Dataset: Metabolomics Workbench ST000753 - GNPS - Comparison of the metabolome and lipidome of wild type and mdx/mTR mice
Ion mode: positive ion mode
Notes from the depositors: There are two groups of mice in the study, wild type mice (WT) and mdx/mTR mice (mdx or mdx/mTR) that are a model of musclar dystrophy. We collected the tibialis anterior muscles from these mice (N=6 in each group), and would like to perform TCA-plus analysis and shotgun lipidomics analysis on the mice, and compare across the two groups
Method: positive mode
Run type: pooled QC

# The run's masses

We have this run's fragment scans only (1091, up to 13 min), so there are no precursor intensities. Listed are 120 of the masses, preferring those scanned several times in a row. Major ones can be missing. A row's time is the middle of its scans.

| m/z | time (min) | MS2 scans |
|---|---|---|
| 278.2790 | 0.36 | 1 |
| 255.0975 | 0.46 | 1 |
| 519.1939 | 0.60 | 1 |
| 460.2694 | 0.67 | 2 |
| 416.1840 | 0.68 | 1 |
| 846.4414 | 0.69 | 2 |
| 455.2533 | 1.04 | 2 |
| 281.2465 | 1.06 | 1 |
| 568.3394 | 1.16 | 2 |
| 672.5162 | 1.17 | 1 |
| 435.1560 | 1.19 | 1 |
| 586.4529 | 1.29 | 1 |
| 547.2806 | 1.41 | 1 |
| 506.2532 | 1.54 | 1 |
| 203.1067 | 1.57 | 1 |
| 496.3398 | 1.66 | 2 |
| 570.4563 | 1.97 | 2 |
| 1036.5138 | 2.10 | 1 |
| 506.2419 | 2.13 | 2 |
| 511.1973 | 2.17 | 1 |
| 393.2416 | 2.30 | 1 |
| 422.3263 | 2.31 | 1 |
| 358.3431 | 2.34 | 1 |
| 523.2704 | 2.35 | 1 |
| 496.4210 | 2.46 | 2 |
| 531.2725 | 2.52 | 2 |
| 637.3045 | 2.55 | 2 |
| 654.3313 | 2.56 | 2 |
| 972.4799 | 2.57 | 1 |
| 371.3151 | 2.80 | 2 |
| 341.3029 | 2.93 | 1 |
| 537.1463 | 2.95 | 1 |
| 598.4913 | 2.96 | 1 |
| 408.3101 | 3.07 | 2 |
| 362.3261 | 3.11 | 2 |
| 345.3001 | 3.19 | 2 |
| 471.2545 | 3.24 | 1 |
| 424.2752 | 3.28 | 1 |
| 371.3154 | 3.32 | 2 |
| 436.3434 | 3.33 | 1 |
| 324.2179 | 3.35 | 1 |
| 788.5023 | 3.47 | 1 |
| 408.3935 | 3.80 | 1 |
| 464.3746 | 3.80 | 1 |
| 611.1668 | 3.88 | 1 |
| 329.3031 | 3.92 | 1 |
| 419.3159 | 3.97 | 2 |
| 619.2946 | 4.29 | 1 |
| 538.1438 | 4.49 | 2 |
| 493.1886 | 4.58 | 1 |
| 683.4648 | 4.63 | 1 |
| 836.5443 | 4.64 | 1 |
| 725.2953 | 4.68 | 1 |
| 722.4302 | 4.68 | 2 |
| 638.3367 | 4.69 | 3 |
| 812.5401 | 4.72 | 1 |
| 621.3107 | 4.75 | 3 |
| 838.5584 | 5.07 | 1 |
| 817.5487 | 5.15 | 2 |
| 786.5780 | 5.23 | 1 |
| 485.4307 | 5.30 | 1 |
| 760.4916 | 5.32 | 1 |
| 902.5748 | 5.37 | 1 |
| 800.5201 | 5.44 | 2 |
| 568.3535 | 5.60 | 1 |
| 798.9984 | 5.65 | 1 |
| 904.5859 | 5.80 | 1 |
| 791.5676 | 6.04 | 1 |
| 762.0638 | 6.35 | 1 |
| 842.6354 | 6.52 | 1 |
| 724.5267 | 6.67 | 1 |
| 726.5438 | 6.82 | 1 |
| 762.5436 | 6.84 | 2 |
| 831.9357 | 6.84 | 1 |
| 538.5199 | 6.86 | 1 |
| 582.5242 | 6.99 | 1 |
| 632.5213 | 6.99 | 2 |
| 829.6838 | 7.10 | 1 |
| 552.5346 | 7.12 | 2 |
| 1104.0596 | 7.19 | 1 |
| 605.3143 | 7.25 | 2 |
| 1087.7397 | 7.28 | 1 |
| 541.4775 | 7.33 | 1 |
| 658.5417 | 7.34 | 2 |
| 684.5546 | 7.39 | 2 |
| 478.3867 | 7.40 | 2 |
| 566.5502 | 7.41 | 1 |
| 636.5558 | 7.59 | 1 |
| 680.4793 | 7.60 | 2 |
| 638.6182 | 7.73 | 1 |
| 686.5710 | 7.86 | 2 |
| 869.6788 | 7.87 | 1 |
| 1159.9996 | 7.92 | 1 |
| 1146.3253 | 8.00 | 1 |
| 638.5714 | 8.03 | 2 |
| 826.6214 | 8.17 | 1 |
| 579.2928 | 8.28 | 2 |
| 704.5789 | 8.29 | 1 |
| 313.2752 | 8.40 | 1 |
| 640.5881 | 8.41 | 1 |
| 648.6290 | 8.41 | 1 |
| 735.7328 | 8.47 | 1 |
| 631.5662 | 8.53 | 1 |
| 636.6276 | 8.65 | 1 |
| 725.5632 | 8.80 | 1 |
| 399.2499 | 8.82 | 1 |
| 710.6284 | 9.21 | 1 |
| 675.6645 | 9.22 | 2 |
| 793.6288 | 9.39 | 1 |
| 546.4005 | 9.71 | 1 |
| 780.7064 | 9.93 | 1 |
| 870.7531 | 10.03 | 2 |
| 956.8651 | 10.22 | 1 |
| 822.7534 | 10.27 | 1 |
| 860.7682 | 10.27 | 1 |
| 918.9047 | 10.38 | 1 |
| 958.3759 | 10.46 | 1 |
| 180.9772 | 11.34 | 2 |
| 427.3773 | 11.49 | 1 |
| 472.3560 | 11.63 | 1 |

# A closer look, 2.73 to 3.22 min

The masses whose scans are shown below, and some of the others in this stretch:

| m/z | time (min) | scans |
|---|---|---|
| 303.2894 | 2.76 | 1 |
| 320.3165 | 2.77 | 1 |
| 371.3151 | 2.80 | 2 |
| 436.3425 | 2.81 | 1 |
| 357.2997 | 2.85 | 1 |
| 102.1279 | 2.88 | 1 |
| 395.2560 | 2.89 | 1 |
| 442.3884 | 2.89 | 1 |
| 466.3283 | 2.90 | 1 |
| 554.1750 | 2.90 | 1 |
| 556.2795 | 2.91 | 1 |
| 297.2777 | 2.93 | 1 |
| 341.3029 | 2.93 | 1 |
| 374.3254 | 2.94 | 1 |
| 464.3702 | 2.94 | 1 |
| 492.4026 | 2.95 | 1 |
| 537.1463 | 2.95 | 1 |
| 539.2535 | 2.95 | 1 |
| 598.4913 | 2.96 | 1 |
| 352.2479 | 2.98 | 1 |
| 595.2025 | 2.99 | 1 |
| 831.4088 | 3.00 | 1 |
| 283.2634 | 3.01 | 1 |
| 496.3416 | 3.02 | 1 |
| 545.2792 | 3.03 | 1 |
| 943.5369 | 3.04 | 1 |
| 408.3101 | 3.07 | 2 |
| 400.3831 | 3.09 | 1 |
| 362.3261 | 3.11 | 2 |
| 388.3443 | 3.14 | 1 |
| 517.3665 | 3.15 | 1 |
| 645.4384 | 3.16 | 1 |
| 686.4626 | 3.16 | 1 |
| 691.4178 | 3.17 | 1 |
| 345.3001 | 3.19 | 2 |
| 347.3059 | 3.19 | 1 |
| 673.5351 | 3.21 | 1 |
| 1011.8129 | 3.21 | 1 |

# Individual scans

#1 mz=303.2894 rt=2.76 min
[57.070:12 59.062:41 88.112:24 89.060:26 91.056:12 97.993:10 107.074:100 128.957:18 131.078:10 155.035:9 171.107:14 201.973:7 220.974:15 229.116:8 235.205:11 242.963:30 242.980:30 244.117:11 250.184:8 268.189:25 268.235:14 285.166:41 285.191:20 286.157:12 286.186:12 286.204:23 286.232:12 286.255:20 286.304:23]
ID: The ion is C18H39O3+. Another ion of the same compound would help confirm this.

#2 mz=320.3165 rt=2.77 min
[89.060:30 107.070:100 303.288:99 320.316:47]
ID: Tentatively 2-(2-tetradecoxyethoxy)ethanol, CCCCCCCCCCCCCCOCCOCCO or a related isomer (C18H38O3, [M+NH4]+).
Fragment ions: 107.070 C4H11O3+ | 303.288 C18H39O3+ loss of NH3 | 320.316 C18H42NO3+ (precursor)

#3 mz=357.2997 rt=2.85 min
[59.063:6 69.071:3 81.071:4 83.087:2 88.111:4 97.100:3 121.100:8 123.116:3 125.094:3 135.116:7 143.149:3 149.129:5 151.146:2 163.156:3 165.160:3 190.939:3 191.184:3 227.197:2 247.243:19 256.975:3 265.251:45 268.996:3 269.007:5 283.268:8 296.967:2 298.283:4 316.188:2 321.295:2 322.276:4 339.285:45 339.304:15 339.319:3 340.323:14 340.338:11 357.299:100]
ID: The ion is C21H41O4+. A better scan would help confirm this.

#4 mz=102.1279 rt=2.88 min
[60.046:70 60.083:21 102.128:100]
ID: Ion formula probably C6H16N+.

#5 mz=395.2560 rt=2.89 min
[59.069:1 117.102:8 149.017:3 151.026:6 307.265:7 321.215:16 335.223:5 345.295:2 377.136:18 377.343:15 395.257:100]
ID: Ion formula probably C24H36NaO3+. A better scan would help confirm this.

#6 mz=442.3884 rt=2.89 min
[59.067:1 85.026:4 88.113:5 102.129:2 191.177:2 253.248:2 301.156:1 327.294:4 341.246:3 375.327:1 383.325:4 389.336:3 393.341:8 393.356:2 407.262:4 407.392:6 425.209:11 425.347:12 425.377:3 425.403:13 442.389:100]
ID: Ion formula probably C26H52NO4+. A better scan would help confirm this.

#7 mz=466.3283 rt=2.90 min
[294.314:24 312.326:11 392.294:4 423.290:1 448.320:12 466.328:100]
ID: Likely formula C23H48NO6P ([M+H]+, ion C23H49NO6P+).
Fragment ions: 294.314 C20H40N+ | 312.326 C20H42NO+ | 392.294 C20H43NO4P+ loss of C3H6O2 | 448.320 C23H47NO5P+ loss of H2O | 466.328 C23H49NO6P+ (precursor)

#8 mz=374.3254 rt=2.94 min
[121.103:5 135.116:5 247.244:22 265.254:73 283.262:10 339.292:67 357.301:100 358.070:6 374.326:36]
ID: Ion formula probably C21H44NO4+. Another ion of the same compound would help confirm this.
Fragment ions: 135.116 C10H15+ | 265.254 C18H33O+ | 283.262 C18H35O2+ loss of C3H9NO2 | 357.301 C21H41O4+ loss of NH3 | 374.326 C21H44NO4+ (precursor)

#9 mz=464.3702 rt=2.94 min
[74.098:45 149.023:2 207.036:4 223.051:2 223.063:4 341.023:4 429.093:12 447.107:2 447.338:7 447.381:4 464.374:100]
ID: Ion formula probably C26H51NNaO4+. Another ion of the same compound would help confirm this.

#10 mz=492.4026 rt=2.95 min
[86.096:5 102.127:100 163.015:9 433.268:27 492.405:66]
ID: Ion formula probably C30H54NO4+.

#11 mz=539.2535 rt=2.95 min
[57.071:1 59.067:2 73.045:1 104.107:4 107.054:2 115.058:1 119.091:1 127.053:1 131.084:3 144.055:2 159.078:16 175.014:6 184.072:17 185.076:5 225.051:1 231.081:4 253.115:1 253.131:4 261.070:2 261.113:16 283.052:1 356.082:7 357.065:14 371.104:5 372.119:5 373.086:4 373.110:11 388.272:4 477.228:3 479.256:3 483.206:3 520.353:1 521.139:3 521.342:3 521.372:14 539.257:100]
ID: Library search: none. No formula scored well. Fragments with one fitting formula: 144.055 C8H6N3+, 104.107 C5H14NO+, 57.071 C4H9+.

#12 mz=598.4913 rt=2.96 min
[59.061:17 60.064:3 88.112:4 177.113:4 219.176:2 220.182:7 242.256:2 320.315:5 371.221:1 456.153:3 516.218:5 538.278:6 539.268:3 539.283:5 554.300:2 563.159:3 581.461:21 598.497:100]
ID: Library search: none. No formula scored well. Fragments with one fitting formula: 88.112 C5H14N+, 59.061 C2H7N2+.

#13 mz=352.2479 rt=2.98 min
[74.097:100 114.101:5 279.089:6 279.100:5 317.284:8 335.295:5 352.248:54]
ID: The ion is C20H34NO4+. A better scan would help confirm this.
Fragment ions: 74.097 C4H12N+ | 352.248 C20H34NO4+ (precursor)

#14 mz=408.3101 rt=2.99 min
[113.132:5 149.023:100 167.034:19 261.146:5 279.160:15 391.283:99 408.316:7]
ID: Likely formula C24H38O4 ([M+NH4]+, ion C24H42NO4+). Likely class: Benzene and substituted derivatives.
Fragment ions: 113.132 C8H17+ | 149.023 C8H5O3+ | 167.034 C8H7O4+ | 279.160 C16H23O4+ | 391.283 C24H39O4+ loss of NH3 | 408.316 C24H42NO4+ (precursor)

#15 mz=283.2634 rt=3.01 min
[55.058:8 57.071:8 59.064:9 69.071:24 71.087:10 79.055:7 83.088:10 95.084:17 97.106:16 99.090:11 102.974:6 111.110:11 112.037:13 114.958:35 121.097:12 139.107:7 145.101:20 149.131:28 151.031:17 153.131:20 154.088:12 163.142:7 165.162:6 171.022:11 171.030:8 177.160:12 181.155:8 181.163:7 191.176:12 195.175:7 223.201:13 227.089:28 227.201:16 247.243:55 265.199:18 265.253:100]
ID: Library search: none. No formula scored well. Precursor loses H2O to 265.253, 2 H2O to 247.243, C4H8 to 227.201. Fragments with one fitting formula: 79.055 C6H7+.

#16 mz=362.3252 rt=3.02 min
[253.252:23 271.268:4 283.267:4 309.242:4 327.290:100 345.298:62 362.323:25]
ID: Ion formula probably C20H44NO4+. Another ion of the same compound would help confirm this.
Fragment ions: 253.252 C17H33O+ | 327.290 C20H39O3+ loss of H2O + NH3 | 362.323 C20H44NO4+ (precursor)

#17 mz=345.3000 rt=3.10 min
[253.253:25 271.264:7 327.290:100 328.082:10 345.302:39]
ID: Tentatively the lipid MG 17:0 (C20H40O4, [M+H]+).
Fragment ions: 253.253 C17H33O+ loss of C3H8O3 | 271.264 C17H35O2+ loss of C3H6O2 | 327.290 C20H39O3+ loss of H2O | 345.302 C20H41O4+ (precursor)

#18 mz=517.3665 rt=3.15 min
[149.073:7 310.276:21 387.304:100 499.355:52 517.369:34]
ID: Likely formula C27H52N2O5S ([M+H]+, ion C27H53N2O5S+).
Candidates for C27H52N2O5S [M+H]+, with the chance of each: 0.17 CCCCCCCCCCCCCCCC(=O)SCCNC(=O)CCNC(=O)C(O)C(C)(C)CO (in silico) | 0.83 something else
Fragment ions: 310.276 C19H36NO2+ | 387.304 C21H43N2O2S+ | 499.355 C27H51N2O4S+ loss of H2O | 517.369 C27H53N2O5S+ (precursor)

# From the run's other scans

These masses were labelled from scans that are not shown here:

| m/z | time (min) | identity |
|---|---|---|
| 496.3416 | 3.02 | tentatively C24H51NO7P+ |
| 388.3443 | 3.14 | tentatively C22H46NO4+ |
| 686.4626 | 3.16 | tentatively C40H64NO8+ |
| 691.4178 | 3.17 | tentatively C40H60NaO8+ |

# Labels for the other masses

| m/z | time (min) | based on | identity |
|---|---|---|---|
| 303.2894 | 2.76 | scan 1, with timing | probably [M+H]+ of the molecule that gives 320.3165 (tentatively 2-(2-tetradecoxyethoxy)ethanol or an isomer), usually a lab contaminant |
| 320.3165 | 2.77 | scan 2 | tentatively 2-(2-tetradecoxyethoxy)ethanol or an isomer, C18H38O3 [M+NH4]+, usually a lab contaminant |
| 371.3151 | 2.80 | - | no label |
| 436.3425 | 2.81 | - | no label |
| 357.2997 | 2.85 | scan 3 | probably C21H41O4+ |
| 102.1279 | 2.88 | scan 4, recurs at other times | tentatively C6H16N+ (perhaps background, or a peak's tail) |
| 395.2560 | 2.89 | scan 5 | tentatively C24H36NaO3+ |
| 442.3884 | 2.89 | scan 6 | tentatively C26H52NO4+ |
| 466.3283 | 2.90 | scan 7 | probably C23H48NO6P [M+H]+ |
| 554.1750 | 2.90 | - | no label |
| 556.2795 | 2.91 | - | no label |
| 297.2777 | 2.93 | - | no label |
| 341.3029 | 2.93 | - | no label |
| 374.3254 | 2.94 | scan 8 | tentatively C21H44NO4+ |
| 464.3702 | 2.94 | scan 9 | tentatively C26H51NNaO4+ |
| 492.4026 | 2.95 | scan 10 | tentatively C30H54NO4+ |
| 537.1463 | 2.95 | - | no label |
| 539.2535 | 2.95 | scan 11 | no label |
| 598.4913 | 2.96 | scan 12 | no label |
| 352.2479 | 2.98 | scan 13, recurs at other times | probably C20H34NO4+ (perhaps background, or a peak's tail) |
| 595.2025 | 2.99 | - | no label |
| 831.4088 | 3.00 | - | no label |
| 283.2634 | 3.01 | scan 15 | no label |
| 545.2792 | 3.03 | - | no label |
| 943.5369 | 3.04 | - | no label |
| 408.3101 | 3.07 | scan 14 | probably C24H38O4 [M+NH4]+ |
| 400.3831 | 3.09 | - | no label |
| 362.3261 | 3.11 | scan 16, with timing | probably [M+NH4]+ of the molecule that gives 345.3001 (tentatively MG 17:0) |
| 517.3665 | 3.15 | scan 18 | probably C27H52N2O5S [M+H]+ |
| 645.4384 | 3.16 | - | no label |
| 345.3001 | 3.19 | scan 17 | tentatively MG 17:0, C20H40O4 [M+H]+ |
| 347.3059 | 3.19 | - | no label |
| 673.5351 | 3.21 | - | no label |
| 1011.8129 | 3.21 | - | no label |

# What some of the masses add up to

- At 2.77 min, 2 masses probably come from one molecule, tentatively 2-(2-tetradecoxyethoxy)ethanol or an isomer (C18H38O3), usually a lab contaminant: 320.3165 [M+NH4]+ and 303.2894 [M+H]+.
- At 3.19 min, 2 masses probably come from one molecule, tentatively MG 17:0 (C20H40O4): 345.3001 [M+H]+ and 362.3261 [M+NH4]+.